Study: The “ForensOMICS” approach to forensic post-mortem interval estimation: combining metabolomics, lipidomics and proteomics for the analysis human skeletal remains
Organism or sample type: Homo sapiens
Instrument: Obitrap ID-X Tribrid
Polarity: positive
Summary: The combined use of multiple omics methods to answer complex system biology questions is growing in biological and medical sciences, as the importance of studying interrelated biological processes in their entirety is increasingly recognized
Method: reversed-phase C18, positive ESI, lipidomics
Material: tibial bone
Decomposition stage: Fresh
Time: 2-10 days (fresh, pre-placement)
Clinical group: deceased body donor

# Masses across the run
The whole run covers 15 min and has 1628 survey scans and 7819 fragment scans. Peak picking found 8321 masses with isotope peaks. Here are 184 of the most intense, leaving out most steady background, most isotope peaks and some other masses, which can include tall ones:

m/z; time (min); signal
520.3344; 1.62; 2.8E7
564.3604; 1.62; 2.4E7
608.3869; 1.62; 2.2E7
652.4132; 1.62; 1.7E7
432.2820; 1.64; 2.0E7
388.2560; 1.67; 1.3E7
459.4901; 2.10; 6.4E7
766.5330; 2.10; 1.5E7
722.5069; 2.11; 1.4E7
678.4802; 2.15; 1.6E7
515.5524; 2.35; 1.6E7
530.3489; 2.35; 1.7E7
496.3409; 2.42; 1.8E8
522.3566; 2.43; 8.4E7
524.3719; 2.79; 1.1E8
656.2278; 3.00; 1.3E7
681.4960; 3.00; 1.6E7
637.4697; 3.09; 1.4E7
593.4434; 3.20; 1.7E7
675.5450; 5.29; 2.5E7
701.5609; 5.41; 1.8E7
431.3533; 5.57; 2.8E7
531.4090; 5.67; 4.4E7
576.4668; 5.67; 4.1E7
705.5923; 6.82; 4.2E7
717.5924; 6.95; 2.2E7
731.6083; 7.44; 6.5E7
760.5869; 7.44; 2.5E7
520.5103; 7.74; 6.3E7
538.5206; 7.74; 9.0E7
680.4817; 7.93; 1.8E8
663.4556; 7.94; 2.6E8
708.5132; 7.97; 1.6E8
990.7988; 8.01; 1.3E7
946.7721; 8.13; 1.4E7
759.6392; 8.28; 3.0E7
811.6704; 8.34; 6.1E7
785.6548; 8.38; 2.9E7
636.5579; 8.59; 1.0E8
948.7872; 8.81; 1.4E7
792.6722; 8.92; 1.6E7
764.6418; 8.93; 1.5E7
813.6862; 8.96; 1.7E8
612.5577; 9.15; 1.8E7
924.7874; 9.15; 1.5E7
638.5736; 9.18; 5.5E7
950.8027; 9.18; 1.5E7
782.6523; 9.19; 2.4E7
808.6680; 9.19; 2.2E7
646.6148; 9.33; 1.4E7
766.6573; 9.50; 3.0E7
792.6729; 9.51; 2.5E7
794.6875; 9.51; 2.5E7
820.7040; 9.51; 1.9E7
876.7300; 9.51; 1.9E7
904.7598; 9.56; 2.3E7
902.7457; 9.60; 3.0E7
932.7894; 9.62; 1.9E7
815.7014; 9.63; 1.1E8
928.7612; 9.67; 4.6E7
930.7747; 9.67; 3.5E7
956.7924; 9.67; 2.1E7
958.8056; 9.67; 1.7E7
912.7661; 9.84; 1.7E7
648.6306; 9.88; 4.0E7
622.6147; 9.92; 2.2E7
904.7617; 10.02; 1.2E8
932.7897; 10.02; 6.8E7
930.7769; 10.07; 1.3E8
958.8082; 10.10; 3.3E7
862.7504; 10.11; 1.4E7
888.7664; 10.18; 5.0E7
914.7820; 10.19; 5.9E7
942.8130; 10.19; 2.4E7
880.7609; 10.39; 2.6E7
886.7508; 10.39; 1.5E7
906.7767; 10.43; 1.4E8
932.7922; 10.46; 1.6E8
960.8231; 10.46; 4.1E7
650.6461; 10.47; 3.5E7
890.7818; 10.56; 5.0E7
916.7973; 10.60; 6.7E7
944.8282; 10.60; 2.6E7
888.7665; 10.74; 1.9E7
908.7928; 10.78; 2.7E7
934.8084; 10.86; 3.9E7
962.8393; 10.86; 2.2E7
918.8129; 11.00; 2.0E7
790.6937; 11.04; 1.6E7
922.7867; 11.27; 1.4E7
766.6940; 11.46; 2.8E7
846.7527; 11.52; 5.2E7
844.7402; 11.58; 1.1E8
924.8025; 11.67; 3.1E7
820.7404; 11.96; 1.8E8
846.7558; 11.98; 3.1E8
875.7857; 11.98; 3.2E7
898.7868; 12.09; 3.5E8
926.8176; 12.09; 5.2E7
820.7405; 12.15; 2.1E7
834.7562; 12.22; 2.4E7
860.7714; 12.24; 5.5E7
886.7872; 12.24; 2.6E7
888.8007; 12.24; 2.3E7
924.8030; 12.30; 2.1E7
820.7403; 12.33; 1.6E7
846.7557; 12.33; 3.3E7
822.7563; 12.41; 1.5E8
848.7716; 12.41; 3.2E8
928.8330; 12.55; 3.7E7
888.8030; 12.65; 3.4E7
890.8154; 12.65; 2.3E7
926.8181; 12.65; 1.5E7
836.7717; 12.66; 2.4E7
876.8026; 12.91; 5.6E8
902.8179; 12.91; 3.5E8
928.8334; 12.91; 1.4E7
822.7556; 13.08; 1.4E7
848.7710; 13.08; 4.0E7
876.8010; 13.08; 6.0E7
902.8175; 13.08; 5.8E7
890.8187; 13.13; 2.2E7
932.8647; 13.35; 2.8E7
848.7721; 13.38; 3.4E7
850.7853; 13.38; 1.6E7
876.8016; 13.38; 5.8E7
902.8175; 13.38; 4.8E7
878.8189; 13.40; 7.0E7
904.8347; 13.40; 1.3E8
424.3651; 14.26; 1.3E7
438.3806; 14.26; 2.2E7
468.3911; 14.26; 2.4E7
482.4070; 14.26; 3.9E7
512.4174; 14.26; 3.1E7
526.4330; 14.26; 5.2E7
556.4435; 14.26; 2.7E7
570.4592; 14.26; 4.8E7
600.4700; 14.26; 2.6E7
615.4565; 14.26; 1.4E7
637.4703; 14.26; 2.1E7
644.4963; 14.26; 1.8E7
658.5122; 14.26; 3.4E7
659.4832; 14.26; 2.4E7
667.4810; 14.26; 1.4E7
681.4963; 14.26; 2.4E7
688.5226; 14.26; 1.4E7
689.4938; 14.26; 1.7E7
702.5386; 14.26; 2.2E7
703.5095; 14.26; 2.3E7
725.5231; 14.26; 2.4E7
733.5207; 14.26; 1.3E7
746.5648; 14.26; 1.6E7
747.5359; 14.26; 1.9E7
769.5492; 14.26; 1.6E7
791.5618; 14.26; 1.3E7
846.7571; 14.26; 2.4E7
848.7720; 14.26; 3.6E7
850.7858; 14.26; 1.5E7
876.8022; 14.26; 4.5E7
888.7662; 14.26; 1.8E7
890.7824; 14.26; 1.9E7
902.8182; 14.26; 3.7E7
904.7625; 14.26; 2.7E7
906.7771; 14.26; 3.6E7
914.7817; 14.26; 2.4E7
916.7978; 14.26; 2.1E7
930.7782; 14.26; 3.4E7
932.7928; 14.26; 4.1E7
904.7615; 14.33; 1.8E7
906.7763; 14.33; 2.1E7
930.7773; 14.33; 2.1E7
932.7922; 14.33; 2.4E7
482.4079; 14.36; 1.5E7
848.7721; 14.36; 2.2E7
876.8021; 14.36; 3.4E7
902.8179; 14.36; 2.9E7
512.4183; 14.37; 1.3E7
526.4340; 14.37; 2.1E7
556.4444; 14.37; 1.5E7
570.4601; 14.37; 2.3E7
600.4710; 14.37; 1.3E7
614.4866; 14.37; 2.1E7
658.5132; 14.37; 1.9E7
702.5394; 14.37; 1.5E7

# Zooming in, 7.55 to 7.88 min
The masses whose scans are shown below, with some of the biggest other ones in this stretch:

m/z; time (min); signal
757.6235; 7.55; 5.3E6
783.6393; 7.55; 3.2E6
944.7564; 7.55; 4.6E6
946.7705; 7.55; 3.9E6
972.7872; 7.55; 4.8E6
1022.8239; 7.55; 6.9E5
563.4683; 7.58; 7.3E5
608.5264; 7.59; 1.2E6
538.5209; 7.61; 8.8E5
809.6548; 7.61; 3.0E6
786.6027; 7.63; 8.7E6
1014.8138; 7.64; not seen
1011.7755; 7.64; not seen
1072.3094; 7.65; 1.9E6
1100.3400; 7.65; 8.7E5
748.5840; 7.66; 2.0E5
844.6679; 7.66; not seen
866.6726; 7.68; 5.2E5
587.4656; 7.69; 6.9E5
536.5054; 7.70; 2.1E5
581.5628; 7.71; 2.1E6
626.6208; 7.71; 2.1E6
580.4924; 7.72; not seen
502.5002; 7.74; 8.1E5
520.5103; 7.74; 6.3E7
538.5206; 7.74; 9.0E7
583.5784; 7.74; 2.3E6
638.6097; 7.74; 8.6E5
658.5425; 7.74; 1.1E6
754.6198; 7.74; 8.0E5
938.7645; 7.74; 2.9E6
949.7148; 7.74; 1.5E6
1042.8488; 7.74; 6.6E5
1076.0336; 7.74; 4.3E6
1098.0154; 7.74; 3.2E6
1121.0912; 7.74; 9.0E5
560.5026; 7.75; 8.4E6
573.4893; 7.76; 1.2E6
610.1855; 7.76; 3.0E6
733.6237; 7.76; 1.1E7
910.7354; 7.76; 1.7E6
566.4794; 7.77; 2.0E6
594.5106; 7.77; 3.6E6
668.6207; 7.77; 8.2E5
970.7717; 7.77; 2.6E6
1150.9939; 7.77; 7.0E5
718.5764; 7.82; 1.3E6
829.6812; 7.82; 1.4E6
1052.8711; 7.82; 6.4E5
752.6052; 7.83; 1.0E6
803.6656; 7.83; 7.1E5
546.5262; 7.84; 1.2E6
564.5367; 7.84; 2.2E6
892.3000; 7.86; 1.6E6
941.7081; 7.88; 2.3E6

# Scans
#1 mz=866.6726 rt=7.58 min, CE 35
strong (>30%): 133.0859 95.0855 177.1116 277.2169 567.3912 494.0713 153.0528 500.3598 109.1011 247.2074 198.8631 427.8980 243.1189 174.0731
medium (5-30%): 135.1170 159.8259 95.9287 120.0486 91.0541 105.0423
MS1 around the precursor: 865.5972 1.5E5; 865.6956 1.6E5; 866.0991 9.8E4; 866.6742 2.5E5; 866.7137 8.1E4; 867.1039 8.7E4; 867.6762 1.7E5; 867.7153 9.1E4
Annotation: By mass alone: 135.1170 C10H15+, 109.1011 C8H13+, 95.0855 C7H11+, 91.0541 C7H7+. Commonly read as 91.0541 (benzyl or tropylium), though other structures fit. The spectrum may be mixed.

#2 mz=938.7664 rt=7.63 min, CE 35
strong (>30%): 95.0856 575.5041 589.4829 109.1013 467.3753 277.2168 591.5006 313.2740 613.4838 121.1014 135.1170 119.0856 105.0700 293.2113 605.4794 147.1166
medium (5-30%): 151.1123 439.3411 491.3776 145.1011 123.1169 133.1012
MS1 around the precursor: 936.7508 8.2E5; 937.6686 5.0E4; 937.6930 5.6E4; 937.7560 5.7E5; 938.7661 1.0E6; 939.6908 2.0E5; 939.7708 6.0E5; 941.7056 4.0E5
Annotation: By mass alone: 151.1123 C10H15O+, 147.1166 C11H15+, 145.1011 C11H13+, 135.1170 C10H15+, 123.1169 C9H15+, 121.1014 C9H13+, 119.0856 C9H11+, 109.1013 C8H13+, 105.0700 C8H9+, 95.0856 C7H11+.

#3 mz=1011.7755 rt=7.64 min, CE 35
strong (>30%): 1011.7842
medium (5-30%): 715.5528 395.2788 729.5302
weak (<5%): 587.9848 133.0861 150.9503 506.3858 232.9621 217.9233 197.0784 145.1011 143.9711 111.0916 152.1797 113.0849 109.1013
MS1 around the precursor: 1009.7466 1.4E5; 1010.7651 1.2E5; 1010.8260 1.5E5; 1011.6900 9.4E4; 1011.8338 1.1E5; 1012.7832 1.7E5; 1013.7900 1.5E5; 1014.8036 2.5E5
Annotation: By mass alone: 145.1011 C11H13+, 111.0916 C6H11N2+, 109.1013 C8H13+.

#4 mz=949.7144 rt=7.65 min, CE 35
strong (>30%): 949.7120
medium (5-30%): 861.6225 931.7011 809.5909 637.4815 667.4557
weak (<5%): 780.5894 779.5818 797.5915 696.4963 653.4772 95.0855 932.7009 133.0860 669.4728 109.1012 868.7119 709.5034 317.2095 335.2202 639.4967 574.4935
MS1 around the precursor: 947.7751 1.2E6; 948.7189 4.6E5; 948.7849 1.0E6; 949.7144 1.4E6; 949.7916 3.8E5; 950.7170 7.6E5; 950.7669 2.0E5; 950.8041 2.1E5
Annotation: Ion formula probably C57H98NaO9+.
Peak formulas, by exact mass:
95.0855 C7H11+
109.1012 C8H13+
317.2095 C18H30NaO3+
335.2202 C18H32NaO4+
861.6225 C52H86NaO8+ loss of C5H12O
931.7011 C57H96NaO8+ loss of H2O
949.7120 C57H98NaO9+ precursor

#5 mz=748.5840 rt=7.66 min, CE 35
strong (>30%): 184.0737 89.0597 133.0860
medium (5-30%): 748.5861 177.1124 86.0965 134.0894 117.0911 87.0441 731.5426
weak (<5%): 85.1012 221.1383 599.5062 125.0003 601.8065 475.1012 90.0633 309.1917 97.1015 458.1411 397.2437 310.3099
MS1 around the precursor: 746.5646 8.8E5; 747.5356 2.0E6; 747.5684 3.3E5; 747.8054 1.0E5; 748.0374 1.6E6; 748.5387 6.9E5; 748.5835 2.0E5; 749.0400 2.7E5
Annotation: [M+H]+ of PC 33:0, C41H82NO8P. This scan alone may not settle the call. (p = 0.91) The spectrum may be mixed.
Peak formulas, by exact mass:
85.1012 C6H13+
86.0965 C5H12N+
87.0441 C4H7O2+
117.0911 C6H13O2+
184.0737 C5H15NO4P+
748.5861 C41H83NO8P+ precursor

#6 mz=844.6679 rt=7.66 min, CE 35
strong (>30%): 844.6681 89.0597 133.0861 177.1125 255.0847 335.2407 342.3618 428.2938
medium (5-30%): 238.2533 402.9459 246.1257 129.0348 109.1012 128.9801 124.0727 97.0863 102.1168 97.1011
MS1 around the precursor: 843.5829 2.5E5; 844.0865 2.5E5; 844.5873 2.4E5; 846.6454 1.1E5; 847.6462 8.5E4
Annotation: By mass alone: 109.1012 C8H13+, 97.1011 C7H13+, 89.0597 C4H9O2+. Commonly read as 89.0597 (polyethylene glycol unit), though other structures fit.

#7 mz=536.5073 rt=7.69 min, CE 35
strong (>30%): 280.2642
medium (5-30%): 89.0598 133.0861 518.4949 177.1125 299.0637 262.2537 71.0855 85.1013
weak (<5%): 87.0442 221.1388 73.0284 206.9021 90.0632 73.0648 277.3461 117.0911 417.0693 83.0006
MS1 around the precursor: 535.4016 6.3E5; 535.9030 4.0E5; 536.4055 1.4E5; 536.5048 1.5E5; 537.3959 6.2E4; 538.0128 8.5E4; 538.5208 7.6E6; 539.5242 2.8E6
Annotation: By mass alone: 89.0598 C4H9O2+, 85.1013 C6H13+, 71.0855 C5H11+. Commonly read as 89.0598 (polyethylene glycol unit), though other structures fit. The spectrum may be mixed.

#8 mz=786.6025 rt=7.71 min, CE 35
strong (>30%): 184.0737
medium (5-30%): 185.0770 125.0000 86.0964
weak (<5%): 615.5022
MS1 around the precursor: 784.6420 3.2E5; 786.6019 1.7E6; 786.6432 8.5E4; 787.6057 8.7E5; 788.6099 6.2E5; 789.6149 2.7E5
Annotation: Fragments are those of a phosphatidylcholine. Mass fits PC 36:2, C44H84NO8P, as [M+H]+.
Peak formulas, by exact mass:
86.0964 C5H12N+
125.0000 C2H6O4P+
184.0737 C5H15NO4P+

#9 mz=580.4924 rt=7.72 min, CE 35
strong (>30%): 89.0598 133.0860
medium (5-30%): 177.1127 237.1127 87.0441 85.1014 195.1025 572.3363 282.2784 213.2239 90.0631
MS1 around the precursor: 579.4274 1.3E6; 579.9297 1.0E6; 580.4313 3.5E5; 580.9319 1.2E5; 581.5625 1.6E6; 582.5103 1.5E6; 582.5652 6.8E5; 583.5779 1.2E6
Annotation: C35H66NO5+; most likely C35H62O5 as [M+NH4]+. No structure assigned. (p = 0.86).
Peak formulas, by exact mass:
85.1014 C6H13+
87.0441 C4H7O2+
195.1025 C11H15O3+
237.1127 C13H17O4+
282.2784 C18H36NO+

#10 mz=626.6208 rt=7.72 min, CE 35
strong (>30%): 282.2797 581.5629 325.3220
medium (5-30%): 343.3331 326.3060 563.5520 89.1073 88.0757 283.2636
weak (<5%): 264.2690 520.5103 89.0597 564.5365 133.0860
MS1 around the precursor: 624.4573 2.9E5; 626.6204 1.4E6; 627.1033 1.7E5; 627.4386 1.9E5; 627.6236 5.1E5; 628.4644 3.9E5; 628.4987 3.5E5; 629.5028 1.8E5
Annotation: Ion formula probably C38H80N3O3+. This ion alone may not settle the call. (p = 0.53).
Peak formulas, by exact mass:
88.0757 C4H10NO+
89.1073 C4H13N2+
264.2690 C18H34N+
282.2797 C18H36NO+
283.2636 C18H35O2+
325.3220 C20H41N2O+
326.3060 C20H40NO2+
343.3331 C20H43N2O2+
563.5520 C36H71N2O2+
581.5629 C36H73N2O3+ loss of C2H7N

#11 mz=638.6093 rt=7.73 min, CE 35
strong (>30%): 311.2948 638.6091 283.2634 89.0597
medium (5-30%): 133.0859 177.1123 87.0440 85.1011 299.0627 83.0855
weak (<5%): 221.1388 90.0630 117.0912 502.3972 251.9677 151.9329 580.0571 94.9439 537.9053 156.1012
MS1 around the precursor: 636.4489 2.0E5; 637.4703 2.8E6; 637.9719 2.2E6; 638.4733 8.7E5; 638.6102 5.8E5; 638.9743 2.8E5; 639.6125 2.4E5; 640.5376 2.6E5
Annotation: The ion is C40H80NO4+. This scan alone may not settle the call. (p = 0.93) The spectrum may be mixed.
Peak formulas, by exact mass:
83.0855 C6H11+
85.1011 C6H13+
87.0440 C4H7O2+
283.2634 C18H35O2+
311.2948 C20H39O2+
638.6091 C40H80NO4+ precursor

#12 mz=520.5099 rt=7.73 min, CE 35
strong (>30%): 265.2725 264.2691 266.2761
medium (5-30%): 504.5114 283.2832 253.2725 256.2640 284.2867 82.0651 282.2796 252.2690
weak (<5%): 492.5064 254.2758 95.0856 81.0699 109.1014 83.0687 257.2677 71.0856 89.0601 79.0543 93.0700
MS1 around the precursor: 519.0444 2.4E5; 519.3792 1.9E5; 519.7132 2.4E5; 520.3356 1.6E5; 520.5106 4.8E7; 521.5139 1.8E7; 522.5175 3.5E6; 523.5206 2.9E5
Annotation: The ion is C34H66NO2+. Much of the strong signal is not assigned to this ion.

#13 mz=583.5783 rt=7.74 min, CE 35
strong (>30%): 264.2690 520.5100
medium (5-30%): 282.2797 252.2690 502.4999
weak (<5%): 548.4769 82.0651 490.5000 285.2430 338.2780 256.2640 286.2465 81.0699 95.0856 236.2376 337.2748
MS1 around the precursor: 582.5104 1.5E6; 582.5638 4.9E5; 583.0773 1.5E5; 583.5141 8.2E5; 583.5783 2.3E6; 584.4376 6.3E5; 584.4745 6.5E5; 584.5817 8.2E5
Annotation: Tentatively the lipid Cer 36:1;O2 (C36H71NO3, [M+NH4]+). (p = 0.62).
Peak formulas, by exact mass:
252.2690 C17H34N+
264.2690 C18H34N+
282.2797 C18H36NO+
502.4999 C34H64NO+
520.5100 C34H66NO2+

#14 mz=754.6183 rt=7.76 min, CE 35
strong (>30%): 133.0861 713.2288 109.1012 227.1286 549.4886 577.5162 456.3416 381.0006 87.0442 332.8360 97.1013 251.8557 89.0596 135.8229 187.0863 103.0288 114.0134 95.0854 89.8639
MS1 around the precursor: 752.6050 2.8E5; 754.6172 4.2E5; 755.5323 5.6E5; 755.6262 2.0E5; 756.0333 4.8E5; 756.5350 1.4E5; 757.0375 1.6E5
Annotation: Ion formula probably C44H84NO8+. This scan alone may not settle the call.

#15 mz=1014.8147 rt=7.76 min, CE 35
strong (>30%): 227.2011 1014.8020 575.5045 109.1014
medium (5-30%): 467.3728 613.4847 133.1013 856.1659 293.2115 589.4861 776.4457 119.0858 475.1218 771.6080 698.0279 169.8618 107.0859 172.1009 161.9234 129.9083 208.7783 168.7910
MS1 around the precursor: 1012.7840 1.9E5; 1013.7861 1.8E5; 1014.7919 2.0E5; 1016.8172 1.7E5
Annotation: By mass alone: 119.0858 C9H11+, 109.1014 C8H13+, 107.0859 C8H11+.

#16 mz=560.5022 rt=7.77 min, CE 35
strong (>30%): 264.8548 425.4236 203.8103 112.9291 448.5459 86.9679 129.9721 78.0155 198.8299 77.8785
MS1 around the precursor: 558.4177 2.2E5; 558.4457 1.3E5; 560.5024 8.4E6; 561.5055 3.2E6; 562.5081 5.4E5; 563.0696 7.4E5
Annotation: The ion is C34H67NNaO3+. This ion alone may not settle the call. Much of the strong signal is not assigned to this ion.

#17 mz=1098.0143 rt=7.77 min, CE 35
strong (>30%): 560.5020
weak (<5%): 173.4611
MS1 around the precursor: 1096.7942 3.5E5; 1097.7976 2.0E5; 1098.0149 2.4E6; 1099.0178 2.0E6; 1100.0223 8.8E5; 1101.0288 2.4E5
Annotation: Comes out with scan 16, and the two masses fit one molecule, C34H67NO3, as [M+Na]+ there and [2M+Na]+ here. So this ion is probably C68H134N2NaO6+.

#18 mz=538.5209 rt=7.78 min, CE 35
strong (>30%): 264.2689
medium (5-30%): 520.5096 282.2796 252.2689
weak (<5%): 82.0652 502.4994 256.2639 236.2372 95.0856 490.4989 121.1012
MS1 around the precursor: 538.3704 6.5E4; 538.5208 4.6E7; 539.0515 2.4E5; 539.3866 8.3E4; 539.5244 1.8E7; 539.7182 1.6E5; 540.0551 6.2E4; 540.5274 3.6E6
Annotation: Elutes with scan 16, and the two masses fit one molecule, C34H67NO3, as [M+Na]+ there and [M+H]+ here. Fragments are those of a ceramide. Mass fits Cer 18:1;O2/16:0, C34H67NO3, as [M+H]+.
Peak formulas, by exact mass:
252.2689 C17H34N+
264.2689 C18H34N+
282.2796 C18H36NO+
520.5096 C34H66NO2+ loss of H2O

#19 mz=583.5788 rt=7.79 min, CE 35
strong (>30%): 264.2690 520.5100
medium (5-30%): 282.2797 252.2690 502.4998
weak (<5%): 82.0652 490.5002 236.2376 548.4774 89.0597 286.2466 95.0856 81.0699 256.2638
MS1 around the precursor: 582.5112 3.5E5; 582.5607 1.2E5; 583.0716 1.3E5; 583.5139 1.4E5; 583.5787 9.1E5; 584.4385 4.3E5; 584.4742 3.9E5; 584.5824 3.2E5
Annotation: Tentatively the lipid Cer 36:1;O2 (C36H71NO3, [M+NH4]+). (p = 0.62).
Peak formulas, by exact mass:
252.2690 C17H34N+
264.2690 C18H34N+
282.2797 C18H36NO+
502.4998 C34H64NO+
520.5100 C34H66NO2+

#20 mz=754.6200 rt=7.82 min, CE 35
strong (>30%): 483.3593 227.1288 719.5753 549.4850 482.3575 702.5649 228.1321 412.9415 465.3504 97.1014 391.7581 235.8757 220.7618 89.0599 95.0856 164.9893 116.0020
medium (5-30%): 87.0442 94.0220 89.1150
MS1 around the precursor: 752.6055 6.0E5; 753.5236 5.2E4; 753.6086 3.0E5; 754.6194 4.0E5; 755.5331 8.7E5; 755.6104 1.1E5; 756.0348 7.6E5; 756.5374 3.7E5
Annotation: Ion formula probably C44H84NO8+. This scan alone may not settle the call.

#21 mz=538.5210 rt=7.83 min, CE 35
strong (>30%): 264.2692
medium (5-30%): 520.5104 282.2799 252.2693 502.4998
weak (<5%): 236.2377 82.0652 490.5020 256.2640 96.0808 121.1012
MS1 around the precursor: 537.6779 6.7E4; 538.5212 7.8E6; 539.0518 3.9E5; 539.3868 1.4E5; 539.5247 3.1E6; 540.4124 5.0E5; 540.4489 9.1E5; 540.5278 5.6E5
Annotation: Elutes with scan 16, and together they fit one molecule, C34H67NO3, as [M+Na]+ there and [M+H]+ here. ceramide; Cer 18:1;O2/16:0; C34H67NO3; [M+H]+.
Peak formulas, by exact mass:
252.2693 C17H34N+
264.2692 C18H34N+
282.2799 C18H36NO+
502.4998 C34H64NO+ loss of 2 H2O
520.5104 C34H66NO2+ loss of H2O

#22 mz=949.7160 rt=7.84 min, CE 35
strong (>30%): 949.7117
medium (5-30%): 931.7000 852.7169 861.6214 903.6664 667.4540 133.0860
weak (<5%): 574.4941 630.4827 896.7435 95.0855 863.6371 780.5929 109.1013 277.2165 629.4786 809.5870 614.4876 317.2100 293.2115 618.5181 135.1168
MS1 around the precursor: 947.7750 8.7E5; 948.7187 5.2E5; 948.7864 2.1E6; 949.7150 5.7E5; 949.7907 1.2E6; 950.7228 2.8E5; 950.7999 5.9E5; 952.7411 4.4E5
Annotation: Ion formula probably C57H98NaO9+. The spectrum may be mixed.
Peak formulas, by exact mass:
95.0855 C7H11+
109.1013 C8H13+
135.1168 C10H15+
277.2165 C18H29O2+
293.2115 C18H29O3+
317.2100 C18H30NaO3+
614.4876 C37H67NaO5+•
629.4786 C39H65O6+
630.4827 C37H67NaO6+•
667.4540 C39H64NaO7+
780.5929 C49H80O7+•
861.6214 C52H86NaO8+ loss of C5H12O
903.6664 C55H92NaO8+ loss of C2H6O
931.7000 C57H96NaO8+ loss of H2O
949.7117 C57H98NaO9+ precursor

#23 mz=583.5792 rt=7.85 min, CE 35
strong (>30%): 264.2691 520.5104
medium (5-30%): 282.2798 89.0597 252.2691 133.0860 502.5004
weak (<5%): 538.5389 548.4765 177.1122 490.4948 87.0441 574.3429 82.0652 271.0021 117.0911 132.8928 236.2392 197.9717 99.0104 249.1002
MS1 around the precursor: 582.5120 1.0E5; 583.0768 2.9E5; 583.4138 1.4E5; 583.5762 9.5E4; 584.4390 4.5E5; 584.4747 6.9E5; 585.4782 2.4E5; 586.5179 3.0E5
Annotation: Tentatively the lipid Cer 36:1;O2 (C36H71NO3, [M+NH4]+). (p = 0.61) The spectrum may be mixed.
Peak formulas, by exact mass:
252.2691 C17H34N+
264.2691 C18H34N+
282.2798 C18H36NO+
502.5004 C34H64NO+
520.5104 C34H66NO2+

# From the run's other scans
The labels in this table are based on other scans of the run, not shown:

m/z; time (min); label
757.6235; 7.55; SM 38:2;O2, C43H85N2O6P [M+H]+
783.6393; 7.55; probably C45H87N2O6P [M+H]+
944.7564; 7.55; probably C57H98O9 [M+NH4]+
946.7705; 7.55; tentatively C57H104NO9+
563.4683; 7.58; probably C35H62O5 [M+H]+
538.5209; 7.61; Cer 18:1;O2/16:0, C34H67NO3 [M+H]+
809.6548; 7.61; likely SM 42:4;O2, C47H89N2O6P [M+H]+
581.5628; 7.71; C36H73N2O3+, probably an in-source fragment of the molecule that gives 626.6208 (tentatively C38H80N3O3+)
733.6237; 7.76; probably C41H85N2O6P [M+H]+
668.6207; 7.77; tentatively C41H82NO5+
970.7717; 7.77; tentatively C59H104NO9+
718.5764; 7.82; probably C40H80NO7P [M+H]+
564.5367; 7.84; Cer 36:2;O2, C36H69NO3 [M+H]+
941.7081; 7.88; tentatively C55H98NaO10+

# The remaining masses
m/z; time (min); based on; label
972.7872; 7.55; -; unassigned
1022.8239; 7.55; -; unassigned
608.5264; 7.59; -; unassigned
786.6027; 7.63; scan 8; PC 36:2, C44H84NO8P [M+H]+
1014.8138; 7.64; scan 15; unassigned
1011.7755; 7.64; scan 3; unassigned
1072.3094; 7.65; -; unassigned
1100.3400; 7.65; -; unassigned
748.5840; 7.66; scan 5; likely PC 33:0, C41H82NO8P [M+H]+ (the spectrum may be mixed)
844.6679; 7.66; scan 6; unassigned
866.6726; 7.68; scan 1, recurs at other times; unassigned (perhaps background, or a peak's tail)
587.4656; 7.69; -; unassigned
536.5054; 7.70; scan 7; unassigned
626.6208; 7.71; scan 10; tentatively C38H80N3O3+
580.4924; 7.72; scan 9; probably C35H62O5 [M+NH4]+ (not in the survey scan, so doubtful)
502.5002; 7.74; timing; probably [M+H-2H2O]+ of the molecule that gives 538.5206 (Cer 18:1;O2/16:0)
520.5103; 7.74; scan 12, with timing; probably [M+H-H2O]+ of the molecule that gives 538.5206 (Cer 18:1;O2/16:0)
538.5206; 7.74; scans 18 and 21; Cer 18:1;O2/16:0, C34H67NO3 [M+H]+
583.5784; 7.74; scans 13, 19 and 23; tentatively Cer 36:1;O2, C36H71NO3 [M+NH4]+
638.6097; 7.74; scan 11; probably C40H80NO4+ (the spectrum may be mixed)
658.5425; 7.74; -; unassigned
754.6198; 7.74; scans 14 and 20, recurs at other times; tentatively C44H84NO8+ (perhaps background, or a peak's tail)
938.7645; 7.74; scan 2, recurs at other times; unassigned (perhaps background, or a peak's tail)
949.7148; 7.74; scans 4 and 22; tentatively C57H98NaO9+
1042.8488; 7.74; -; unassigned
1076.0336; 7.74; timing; probably [2M+H]+ of the molecule that gives 538.5206 (Cer 18:1;O2/16:0)
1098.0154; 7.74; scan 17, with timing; probably [2M+Na]+ of the molecule that gives 538.5206 (Cer 18:1;O2/16:0)
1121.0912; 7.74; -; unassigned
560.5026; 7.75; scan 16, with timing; probably [M+Na]+ of the molecule that gives 538.5206 (Cer 18:1;O2/16:0)
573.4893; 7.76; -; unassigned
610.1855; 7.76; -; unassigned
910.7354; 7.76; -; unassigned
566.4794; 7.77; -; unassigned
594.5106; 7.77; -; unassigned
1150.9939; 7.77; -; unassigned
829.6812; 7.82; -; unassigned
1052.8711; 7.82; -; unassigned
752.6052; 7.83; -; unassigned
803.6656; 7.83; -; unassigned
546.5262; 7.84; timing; probably [M+H-H2O]+ of the molecule that gives 564.5367 (Cer 36:2;O2)
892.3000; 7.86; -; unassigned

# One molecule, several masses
- At 7.74 min, 6 masses probably come from one molecule, Cer 18:1;O2/16:0 (C34H67NO3): 538.5206 [M+H]+, 560.5026 [M+Na]+, 520.5103 [M+H-H2O]+, 502.5002 [M+H-2H2O]+, 1076.0336 [2M+H]+ and 1098.0154 [2M+Na]+.
- At 7.84 min, 2 masses probably come from one molecule, Cer 36:2;O2 (C36H69NO3): 564.5367 [M+H]+ and 546.5262 [M+H-H2O]+.